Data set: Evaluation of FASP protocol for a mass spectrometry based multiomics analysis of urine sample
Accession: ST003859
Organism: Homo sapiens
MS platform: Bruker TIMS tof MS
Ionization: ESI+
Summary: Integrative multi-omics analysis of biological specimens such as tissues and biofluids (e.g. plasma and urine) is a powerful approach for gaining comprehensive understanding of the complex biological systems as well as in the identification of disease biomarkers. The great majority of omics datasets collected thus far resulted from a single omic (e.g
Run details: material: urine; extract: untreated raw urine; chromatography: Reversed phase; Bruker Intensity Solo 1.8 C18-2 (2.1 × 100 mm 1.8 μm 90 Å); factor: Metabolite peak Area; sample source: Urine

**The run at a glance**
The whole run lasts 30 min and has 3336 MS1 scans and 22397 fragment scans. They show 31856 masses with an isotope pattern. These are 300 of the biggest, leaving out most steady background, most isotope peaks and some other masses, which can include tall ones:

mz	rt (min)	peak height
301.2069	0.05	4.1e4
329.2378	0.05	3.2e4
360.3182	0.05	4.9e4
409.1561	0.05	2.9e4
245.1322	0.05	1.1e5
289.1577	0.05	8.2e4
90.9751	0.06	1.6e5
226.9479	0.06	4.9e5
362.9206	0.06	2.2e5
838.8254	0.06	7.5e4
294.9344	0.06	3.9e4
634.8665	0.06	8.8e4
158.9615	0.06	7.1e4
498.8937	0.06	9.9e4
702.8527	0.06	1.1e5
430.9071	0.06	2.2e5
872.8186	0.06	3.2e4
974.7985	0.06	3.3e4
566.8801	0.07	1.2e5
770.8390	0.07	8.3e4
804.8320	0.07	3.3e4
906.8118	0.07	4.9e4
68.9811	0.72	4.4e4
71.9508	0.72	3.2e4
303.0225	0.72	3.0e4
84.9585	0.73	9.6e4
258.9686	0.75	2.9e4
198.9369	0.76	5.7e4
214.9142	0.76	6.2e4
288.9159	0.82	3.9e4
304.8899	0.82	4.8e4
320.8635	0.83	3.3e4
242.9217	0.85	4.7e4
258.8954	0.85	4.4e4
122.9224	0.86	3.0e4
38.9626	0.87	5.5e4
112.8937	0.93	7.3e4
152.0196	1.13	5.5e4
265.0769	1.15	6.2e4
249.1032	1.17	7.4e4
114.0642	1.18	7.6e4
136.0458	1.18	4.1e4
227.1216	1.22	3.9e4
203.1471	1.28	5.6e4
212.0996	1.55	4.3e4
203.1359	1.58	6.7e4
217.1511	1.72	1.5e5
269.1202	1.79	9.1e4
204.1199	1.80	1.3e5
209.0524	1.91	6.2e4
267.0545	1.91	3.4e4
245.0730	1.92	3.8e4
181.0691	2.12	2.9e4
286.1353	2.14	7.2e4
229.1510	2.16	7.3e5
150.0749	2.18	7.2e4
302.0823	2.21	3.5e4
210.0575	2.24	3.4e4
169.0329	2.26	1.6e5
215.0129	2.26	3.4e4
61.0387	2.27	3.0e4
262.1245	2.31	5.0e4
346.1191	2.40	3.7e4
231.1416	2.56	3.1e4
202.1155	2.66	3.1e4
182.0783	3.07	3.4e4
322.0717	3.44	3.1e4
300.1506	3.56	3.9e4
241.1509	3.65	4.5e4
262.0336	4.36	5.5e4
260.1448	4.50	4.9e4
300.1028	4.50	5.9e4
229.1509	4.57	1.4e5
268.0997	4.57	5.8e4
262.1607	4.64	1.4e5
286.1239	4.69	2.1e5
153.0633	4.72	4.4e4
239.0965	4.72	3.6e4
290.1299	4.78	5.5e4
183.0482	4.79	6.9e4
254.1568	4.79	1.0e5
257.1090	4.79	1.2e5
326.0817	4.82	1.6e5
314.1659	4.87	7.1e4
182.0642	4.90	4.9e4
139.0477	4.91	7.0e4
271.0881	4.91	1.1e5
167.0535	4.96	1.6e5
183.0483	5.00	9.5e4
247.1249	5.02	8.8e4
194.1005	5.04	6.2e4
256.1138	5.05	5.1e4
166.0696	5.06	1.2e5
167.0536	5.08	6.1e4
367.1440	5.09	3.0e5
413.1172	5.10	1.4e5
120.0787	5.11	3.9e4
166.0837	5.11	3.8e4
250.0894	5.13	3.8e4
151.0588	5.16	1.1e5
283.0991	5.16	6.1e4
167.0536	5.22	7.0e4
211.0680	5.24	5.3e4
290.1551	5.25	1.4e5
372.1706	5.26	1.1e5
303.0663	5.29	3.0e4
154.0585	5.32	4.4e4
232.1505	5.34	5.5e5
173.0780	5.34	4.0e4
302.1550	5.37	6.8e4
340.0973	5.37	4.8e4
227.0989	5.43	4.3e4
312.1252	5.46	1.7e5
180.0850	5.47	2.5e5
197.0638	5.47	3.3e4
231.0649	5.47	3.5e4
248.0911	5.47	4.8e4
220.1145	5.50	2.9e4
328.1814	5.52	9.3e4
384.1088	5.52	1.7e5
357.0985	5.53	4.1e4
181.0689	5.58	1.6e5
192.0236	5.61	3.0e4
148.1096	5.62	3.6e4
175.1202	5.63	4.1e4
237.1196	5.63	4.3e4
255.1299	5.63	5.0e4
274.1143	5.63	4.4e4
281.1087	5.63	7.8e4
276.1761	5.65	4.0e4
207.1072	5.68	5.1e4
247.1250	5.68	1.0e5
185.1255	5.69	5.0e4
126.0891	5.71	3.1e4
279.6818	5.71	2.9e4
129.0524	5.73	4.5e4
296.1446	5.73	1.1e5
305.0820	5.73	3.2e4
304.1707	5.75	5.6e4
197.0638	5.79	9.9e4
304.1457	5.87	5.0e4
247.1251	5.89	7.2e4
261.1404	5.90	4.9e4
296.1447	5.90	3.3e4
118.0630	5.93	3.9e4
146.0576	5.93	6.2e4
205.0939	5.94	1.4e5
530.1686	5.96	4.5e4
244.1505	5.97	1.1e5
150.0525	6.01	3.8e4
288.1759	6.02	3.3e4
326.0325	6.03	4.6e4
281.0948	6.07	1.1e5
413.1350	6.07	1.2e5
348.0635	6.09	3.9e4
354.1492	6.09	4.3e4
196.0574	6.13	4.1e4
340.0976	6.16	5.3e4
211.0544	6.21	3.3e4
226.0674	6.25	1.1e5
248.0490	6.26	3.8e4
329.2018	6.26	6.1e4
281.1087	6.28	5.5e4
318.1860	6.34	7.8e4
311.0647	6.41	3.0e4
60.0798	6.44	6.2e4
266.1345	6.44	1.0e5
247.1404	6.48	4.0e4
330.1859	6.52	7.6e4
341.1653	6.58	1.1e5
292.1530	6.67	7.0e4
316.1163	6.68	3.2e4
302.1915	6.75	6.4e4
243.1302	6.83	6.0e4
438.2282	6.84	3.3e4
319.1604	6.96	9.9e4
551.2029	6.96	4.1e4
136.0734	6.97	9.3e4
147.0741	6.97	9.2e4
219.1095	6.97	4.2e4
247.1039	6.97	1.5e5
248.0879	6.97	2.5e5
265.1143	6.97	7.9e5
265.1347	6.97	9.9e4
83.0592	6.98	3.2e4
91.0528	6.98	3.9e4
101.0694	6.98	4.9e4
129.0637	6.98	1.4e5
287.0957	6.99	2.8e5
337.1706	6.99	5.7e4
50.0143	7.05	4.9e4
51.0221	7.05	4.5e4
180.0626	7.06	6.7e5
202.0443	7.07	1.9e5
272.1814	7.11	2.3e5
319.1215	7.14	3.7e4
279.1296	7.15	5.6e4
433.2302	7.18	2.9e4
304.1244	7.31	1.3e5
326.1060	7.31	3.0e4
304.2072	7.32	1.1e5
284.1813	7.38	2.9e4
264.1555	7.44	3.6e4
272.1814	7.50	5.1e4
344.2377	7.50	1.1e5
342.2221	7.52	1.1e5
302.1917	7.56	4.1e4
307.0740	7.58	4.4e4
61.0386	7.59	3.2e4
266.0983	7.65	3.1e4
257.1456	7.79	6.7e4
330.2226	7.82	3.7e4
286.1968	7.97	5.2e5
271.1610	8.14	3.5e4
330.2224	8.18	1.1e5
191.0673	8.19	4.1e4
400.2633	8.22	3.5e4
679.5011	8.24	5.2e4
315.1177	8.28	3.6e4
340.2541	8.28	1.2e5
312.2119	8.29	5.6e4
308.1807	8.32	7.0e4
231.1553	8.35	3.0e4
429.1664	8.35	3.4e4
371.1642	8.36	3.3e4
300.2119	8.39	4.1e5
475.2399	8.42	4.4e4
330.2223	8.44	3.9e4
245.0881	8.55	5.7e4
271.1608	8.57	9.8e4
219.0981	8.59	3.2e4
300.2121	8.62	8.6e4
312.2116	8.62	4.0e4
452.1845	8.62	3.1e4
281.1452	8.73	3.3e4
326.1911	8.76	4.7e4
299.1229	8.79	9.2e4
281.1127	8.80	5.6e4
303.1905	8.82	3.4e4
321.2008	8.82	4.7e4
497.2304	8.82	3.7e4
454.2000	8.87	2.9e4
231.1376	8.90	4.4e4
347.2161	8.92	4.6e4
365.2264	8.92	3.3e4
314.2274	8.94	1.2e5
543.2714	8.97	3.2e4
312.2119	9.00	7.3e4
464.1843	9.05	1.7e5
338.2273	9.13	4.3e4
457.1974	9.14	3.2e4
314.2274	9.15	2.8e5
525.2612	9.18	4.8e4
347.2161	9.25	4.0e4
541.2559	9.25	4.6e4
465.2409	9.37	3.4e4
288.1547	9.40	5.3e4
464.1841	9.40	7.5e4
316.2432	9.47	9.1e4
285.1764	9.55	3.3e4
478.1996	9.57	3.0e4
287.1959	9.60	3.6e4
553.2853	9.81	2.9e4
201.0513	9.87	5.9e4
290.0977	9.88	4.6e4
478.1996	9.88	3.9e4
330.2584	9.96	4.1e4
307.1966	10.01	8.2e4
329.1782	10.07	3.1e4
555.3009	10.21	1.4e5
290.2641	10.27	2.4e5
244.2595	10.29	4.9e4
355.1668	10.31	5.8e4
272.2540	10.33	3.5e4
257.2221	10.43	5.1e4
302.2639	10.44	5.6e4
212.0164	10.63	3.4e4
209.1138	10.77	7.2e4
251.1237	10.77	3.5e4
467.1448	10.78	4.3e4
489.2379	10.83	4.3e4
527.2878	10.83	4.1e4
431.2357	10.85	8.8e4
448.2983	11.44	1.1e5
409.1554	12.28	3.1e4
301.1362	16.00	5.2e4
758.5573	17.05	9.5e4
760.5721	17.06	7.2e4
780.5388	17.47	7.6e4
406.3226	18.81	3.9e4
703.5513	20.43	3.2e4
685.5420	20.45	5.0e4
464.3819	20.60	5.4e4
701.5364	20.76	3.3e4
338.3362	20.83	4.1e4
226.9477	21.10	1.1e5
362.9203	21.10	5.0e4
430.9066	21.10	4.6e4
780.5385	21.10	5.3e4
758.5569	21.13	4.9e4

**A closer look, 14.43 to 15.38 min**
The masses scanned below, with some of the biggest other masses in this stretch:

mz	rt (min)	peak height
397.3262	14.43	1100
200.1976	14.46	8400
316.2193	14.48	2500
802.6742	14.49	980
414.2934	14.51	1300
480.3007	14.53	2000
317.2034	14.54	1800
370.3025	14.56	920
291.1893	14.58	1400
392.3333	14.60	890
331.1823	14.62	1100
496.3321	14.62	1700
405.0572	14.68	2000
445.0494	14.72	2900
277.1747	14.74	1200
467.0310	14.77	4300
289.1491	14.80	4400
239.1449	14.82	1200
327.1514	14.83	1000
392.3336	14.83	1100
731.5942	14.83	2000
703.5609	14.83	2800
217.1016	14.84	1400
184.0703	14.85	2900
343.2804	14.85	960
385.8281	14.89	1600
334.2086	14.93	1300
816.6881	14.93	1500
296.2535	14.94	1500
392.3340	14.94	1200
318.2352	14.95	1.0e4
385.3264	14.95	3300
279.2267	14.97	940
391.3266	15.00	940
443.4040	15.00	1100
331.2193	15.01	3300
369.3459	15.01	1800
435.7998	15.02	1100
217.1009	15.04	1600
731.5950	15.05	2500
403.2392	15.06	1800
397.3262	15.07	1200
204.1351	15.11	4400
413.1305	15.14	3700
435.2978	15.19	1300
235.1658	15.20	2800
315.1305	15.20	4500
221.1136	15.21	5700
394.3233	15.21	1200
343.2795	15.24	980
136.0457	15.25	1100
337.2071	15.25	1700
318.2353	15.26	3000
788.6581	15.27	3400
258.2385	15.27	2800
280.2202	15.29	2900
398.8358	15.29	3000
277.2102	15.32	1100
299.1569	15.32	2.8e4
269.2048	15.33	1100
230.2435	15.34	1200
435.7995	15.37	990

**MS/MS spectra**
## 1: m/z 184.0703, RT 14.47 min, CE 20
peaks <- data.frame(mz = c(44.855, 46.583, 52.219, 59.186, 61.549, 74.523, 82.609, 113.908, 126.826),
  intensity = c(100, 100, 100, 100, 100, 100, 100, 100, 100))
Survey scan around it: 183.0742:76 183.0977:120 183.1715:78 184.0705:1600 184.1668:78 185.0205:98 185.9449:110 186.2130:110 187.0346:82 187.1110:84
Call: Composition C5H15NO4P+; not identified further. A better scan would help confirm this. Some main peaks are unassigned, so the spectrum may be mixed.

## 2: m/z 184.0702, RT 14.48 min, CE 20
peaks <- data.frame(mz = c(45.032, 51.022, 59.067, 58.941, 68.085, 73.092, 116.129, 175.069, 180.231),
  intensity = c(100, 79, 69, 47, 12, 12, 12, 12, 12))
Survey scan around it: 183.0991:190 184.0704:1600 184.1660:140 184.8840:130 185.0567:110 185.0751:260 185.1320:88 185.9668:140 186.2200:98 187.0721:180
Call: Composition C5H15NO4P+; not identified further. Possibly formed in the source. Estimated probability 0.94.
Assigned peaks: 45.032: C2H5O+ loss of C3H10NO3P; 51.022: C4H3+

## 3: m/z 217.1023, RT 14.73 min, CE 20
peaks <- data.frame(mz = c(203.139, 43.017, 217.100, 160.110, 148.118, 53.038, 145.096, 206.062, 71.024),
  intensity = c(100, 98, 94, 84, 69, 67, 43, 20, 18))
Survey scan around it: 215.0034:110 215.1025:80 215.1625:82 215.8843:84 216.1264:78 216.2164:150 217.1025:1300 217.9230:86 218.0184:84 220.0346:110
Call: Low-mass fragments fit 71.024 C2H3N2O+. No confident formula. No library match.

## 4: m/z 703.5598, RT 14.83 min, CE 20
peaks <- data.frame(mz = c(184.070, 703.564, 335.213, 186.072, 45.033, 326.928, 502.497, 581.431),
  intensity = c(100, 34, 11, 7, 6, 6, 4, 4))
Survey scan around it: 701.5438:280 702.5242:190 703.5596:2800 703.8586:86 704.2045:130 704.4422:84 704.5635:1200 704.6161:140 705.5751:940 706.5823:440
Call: Tentatively the lipid SM 34:2;O2 (C39H77N2O6P, [M+H]+). What was isolated is the M+2 isotope of that ion. Estimated probability 0.61.

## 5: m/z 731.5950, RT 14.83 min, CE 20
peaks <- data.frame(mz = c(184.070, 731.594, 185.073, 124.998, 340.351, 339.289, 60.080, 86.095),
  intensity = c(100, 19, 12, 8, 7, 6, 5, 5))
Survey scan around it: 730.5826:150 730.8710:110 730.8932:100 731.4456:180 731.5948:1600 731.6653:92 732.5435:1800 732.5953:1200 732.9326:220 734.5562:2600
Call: Composition C41H84N2O6P+; not identified further.

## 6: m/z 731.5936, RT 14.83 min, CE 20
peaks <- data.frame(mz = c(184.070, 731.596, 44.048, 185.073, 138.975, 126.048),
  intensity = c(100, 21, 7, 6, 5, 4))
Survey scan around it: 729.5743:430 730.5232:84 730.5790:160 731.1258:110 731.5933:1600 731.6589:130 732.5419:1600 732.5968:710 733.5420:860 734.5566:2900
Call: Composition C41H84N2O6P+; not identified further. A better scan would help confirm this.

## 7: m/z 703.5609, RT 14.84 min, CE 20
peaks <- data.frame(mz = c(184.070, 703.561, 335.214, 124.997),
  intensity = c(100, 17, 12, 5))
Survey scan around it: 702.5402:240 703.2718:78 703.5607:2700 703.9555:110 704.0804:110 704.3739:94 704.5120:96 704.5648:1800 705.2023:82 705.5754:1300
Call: Best ion formula, uncertain: C39H78N2O6P+. What was isolated is the M+2 isotope of that ion.

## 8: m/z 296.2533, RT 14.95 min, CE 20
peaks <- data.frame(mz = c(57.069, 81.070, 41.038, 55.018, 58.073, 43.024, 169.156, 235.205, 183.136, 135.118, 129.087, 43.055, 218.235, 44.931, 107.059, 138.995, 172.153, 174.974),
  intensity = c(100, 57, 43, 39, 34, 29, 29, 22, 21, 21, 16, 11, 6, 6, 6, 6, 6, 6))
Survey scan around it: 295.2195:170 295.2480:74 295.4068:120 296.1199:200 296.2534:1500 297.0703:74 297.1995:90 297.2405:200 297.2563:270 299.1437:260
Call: Composition C16H35NNaO2+; not identified further. Another ion of the same compound would help confirm this. Estimated probability 0.97.
Assigned peaks: 41.038: C3H5+; 43.055: C3H7+; 55.018: C3H3O+; 57.069: C4H9+; 81.070: C6H9+; 183.136: C9H20NaO2+ loss of C7H15N

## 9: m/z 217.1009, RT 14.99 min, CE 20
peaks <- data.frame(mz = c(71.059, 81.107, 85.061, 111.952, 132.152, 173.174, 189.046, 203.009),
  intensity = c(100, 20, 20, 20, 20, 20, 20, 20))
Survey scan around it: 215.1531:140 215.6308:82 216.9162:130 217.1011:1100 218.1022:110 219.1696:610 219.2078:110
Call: Precursor loses C5H8O4 to 85.061. Low-mass fragments fit 71.059 C3H7N2+. No confident formula. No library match.

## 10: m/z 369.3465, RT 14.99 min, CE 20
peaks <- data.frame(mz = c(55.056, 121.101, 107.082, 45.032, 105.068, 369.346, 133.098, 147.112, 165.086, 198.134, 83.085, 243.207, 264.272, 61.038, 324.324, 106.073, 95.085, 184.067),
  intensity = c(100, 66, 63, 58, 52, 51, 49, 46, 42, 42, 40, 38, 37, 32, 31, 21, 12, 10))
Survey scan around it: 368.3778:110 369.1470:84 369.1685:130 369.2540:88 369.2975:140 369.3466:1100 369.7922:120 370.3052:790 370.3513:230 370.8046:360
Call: Best ion formula, uncertain: C27H45+. A better scan would help confirm this. Some main peaks are unassigned, so the spectrum may be mixed.

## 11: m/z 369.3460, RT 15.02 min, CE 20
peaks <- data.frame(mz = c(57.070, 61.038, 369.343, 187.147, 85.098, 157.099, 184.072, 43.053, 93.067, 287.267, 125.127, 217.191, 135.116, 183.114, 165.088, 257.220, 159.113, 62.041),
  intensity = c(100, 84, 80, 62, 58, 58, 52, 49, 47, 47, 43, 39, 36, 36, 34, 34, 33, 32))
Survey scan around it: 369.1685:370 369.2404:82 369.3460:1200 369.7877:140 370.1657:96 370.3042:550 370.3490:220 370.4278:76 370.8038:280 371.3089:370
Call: Low-mass fragments fit 57.070 C4H9+, 43.053 C3H7+. Ranked ion formulas (unconfirmed): C22H45N2O2+, score 0.48. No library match.

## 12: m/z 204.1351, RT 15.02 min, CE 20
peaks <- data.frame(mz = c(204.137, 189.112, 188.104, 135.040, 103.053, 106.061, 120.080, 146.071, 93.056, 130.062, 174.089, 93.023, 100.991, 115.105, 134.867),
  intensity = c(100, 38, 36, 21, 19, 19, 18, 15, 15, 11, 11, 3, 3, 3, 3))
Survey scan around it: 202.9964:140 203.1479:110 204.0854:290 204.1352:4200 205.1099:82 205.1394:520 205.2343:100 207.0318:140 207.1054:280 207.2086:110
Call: C13H18NO+; most likely C13H17NO as [M+H]+. No structure assigned. A better scan would help confirm this. Estimated probability 0.79.
Assigned peaks: 103.053: C8H7+ loss of C5H11NO; 120.080: C8H10N+ loss of C5H8O; 174.089: C11H12NO+ loss of C2H6; 188.104: C12H14NO+ loss of CH4; 204.137: precursor

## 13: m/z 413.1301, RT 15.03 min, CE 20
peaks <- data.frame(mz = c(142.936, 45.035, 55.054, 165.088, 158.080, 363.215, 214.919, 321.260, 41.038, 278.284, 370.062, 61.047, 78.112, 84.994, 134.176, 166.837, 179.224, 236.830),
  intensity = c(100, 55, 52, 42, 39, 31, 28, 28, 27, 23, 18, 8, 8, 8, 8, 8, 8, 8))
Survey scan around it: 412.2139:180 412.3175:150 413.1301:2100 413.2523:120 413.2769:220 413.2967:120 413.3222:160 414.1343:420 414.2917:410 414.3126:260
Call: Low-mass fragments fit 55.054 C4H7+, 45.035 C2H5O+, 41.038 C3H5+. No confident formula. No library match.

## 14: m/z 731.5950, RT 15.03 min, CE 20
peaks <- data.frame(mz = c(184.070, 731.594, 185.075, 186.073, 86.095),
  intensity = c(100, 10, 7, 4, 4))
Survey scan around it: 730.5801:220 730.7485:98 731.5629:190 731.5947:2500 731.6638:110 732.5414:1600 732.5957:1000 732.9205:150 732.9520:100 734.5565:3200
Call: Composition C41H84N2O6P+; not identified further. A better scan would help confirm this. Estimated probability 0.95.
Assigned peaks: 86.095: C5H12N+; 184.070: C5H15NO4P+; 731.594: precursor

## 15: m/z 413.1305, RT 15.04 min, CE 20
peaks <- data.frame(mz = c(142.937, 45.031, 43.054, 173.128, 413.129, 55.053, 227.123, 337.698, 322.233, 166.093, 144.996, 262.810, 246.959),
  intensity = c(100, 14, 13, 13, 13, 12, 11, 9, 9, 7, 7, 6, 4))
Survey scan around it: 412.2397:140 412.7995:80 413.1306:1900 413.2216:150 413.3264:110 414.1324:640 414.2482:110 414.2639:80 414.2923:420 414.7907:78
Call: Low-mass fragments fit 55.053 C4H7+, 43.054 C3H7+. No confident formula. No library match.

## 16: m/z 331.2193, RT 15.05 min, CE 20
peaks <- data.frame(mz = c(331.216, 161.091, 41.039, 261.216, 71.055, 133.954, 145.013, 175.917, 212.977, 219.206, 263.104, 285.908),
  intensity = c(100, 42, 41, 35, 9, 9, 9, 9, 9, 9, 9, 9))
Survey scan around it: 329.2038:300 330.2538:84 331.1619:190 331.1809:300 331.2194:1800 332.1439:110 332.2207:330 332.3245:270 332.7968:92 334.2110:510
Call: Low-mass fragments fit 41.039 C3H5+. Ranked ion formulas (unconfirmed): C16H31N2O5+, score 0.39. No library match.

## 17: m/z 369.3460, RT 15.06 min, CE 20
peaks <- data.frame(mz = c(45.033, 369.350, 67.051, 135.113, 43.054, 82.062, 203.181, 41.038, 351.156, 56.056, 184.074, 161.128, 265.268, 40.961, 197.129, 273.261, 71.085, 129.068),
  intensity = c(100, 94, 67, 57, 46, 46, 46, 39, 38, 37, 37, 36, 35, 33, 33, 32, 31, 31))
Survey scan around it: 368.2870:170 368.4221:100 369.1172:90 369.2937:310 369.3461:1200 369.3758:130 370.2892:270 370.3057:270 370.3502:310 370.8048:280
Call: Low-mass fragments fit 71.085 C5H11+, 45.033 C2H5O+, 43.054 C3H7+, 41.038 C3H5+. No confident formula. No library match.

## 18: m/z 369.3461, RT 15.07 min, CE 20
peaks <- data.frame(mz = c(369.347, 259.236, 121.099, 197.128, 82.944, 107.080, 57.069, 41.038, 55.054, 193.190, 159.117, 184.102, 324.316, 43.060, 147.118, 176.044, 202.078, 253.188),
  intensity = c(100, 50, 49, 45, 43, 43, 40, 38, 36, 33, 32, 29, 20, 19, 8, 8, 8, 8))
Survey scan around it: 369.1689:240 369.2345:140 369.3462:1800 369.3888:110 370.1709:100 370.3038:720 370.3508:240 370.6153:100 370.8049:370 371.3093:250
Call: Low-mass fragments fit 57.069 C4H9+, 55.054 C4H7+, 41.038 C3H5+. No confident formula. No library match.

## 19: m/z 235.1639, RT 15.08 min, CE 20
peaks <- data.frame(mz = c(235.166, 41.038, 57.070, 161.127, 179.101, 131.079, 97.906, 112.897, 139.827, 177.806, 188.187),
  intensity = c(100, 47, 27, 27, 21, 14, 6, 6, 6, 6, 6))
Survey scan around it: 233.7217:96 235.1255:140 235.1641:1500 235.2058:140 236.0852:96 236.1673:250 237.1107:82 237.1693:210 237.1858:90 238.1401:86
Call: Precursor loses C4H8 to 179.101. Low-mass fragments fit 57.070 C4H9+, 41.038 C3H5+. Ranked ion formulas (unconfirmed): C10H23N2O4+, score 0.40. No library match.

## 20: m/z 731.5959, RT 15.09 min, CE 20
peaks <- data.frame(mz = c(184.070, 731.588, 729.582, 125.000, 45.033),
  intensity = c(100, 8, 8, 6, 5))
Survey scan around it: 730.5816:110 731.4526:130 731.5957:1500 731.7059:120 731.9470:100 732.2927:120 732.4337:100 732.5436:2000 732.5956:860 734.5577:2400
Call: Composition C41H84N2O6P+; not identified further.

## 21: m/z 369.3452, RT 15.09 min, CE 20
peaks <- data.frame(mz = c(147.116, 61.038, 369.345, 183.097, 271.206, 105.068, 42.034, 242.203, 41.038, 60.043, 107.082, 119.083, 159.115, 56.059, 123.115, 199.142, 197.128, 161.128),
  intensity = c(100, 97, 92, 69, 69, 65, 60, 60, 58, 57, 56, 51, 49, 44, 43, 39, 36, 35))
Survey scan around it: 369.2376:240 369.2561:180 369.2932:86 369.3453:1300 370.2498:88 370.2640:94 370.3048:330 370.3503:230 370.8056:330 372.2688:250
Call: Low-mass fragments fit 60.043 C2H6NO+, 42.034 C2H4N+, 41.038 C3H5+. No confident formula. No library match.

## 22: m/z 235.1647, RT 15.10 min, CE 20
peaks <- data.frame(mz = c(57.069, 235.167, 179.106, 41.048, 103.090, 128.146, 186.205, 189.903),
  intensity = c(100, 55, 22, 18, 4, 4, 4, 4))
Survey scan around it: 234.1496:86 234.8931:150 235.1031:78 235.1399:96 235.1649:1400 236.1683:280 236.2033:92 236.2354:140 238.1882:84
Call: C15H23O2+; most likely C15H22O2 as [M+H]+. No structure assigned. A better scan would help confirm this. Estimated probability 0.86.
Possible structures for C15H22O2 [M+H]+ (probability): 13% 3,5-Ditert-butyl-4-hydroxybenzaldehyde, CC(C)(C)c1cc(C=O)cc(C(C)(C)C)c1O; 11% 3,5-Di-tert-butylsalicylaldehyde, CC(C)(C)c1cc(C=O)c(O)c(C(C)(C)C)c1; 5% 3,5-Di-tert-butylbenzoic acid, CC(C)(C)c1cc(C(=O)O)cc(C(C)(C)C)c1; 71% not listed
Assigned peaks: 57.069: C4H9+ loss of C11H14O2; 179.106: C11H15O2+ loss of C4H8; 235.167: precursor

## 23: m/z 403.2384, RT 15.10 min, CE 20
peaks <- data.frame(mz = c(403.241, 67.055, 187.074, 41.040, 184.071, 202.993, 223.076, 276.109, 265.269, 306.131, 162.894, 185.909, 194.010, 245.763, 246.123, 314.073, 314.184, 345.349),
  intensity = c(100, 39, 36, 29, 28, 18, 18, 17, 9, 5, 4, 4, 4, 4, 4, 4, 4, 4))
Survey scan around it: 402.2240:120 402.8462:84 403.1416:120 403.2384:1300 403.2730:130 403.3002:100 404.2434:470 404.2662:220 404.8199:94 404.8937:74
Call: Low-mass fragments fit 67.055 C5H7+, 41.040 C3H5+. No confident formula. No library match.

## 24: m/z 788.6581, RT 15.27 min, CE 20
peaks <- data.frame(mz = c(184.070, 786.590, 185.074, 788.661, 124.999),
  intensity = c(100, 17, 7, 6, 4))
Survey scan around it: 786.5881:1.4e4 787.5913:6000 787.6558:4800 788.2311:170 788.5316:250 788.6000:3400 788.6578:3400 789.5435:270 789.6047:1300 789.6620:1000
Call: C45H91NO7P+; most likely C45H90NO7P as [M+H]+. No structure assigned. Estimated probability 0.97. Class: Glycerophospholipids.
Assigned peaks: 124.999: C2H6O4P+; 184.070: C5H15NO4P+

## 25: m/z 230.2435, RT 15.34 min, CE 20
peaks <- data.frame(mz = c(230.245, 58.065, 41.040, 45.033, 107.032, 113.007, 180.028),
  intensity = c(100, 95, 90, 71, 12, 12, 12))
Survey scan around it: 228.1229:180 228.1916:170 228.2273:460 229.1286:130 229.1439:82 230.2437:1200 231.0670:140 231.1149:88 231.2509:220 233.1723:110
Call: Best ion formula, uncertain: C14H32NO+. A better scan would help confirm this. Estimated probability 0.80.
Assigned peaks: 41.040: C3H5+; 45.033: C2H5O+ loss of C12H27N; 58.065: C3H8N+ loss of C11H24O; 230.245: precursor

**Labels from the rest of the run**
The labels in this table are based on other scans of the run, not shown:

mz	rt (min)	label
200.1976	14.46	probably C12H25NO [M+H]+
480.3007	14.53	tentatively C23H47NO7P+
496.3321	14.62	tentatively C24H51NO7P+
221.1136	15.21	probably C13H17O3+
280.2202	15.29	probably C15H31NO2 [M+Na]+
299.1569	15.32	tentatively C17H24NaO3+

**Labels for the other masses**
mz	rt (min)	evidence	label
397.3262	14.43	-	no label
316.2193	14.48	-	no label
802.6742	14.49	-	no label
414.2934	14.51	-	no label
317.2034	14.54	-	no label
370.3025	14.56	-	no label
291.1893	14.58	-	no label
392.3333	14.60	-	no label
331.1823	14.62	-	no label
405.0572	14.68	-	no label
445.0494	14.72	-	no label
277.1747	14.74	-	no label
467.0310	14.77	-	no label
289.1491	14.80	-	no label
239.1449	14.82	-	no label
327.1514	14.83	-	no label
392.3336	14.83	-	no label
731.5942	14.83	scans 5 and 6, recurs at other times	probably C41H84N2O6P+ (perhaps background, or a peak's tail)
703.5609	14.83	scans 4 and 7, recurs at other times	perhaps an isotope peak of C39H78N2O6P+ (perhaps background, or a peak's tail)
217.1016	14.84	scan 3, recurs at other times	no label (perhaps background, or a peak's tail)
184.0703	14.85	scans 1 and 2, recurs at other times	probably C5H15NO4P+ (the spectrum may be mixed) (perhaps background, or a peak's tail)
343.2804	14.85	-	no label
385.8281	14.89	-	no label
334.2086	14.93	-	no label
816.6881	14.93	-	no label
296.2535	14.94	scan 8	probably C16H35NNaO2+
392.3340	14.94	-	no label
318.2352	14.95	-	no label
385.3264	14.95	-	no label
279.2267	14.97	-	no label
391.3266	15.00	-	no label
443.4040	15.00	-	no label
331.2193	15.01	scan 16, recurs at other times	no label (perhaps background, or a peak's tail)
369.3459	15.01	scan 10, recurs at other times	tentatively C27H45+ (the spectrum may be mixed) (perhaps background, or a peak's tail)
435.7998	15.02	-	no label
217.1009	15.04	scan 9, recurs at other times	no label (perhaps background, or a peak's tail)
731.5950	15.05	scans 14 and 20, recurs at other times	probably C41H84N2O6P+ (perhaps background, or a peak's tail)
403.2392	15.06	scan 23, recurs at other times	no label (perhaps background, or a peak's tail)
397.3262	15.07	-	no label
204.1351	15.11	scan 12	probably C13H17NO [M+H]+
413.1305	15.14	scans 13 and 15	no label
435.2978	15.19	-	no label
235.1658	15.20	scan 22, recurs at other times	probably C15H22O2 [M+H]+ (perhaps background, or a peak's tail)
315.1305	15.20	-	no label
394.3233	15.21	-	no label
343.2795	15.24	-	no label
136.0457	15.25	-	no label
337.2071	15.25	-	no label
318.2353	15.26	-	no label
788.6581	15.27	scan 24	probably C45H90NO7P [M+H]+
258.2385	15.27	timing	probably [M+H]+ of the molecule that gives 280.2202 (C15H31NO2)
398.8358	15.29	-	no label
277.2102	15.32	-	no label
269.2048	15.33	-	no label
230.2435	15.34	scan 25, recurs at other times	tentatively C14H32NO+ (perhaps background, or a peak's tail)
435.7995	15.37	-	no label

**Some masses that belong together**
- At 15.29 min, 2 masses probably come from one molecule, C15H31NO2: 280.2202 [M+Na]+ and 258.2385 [M+H]+.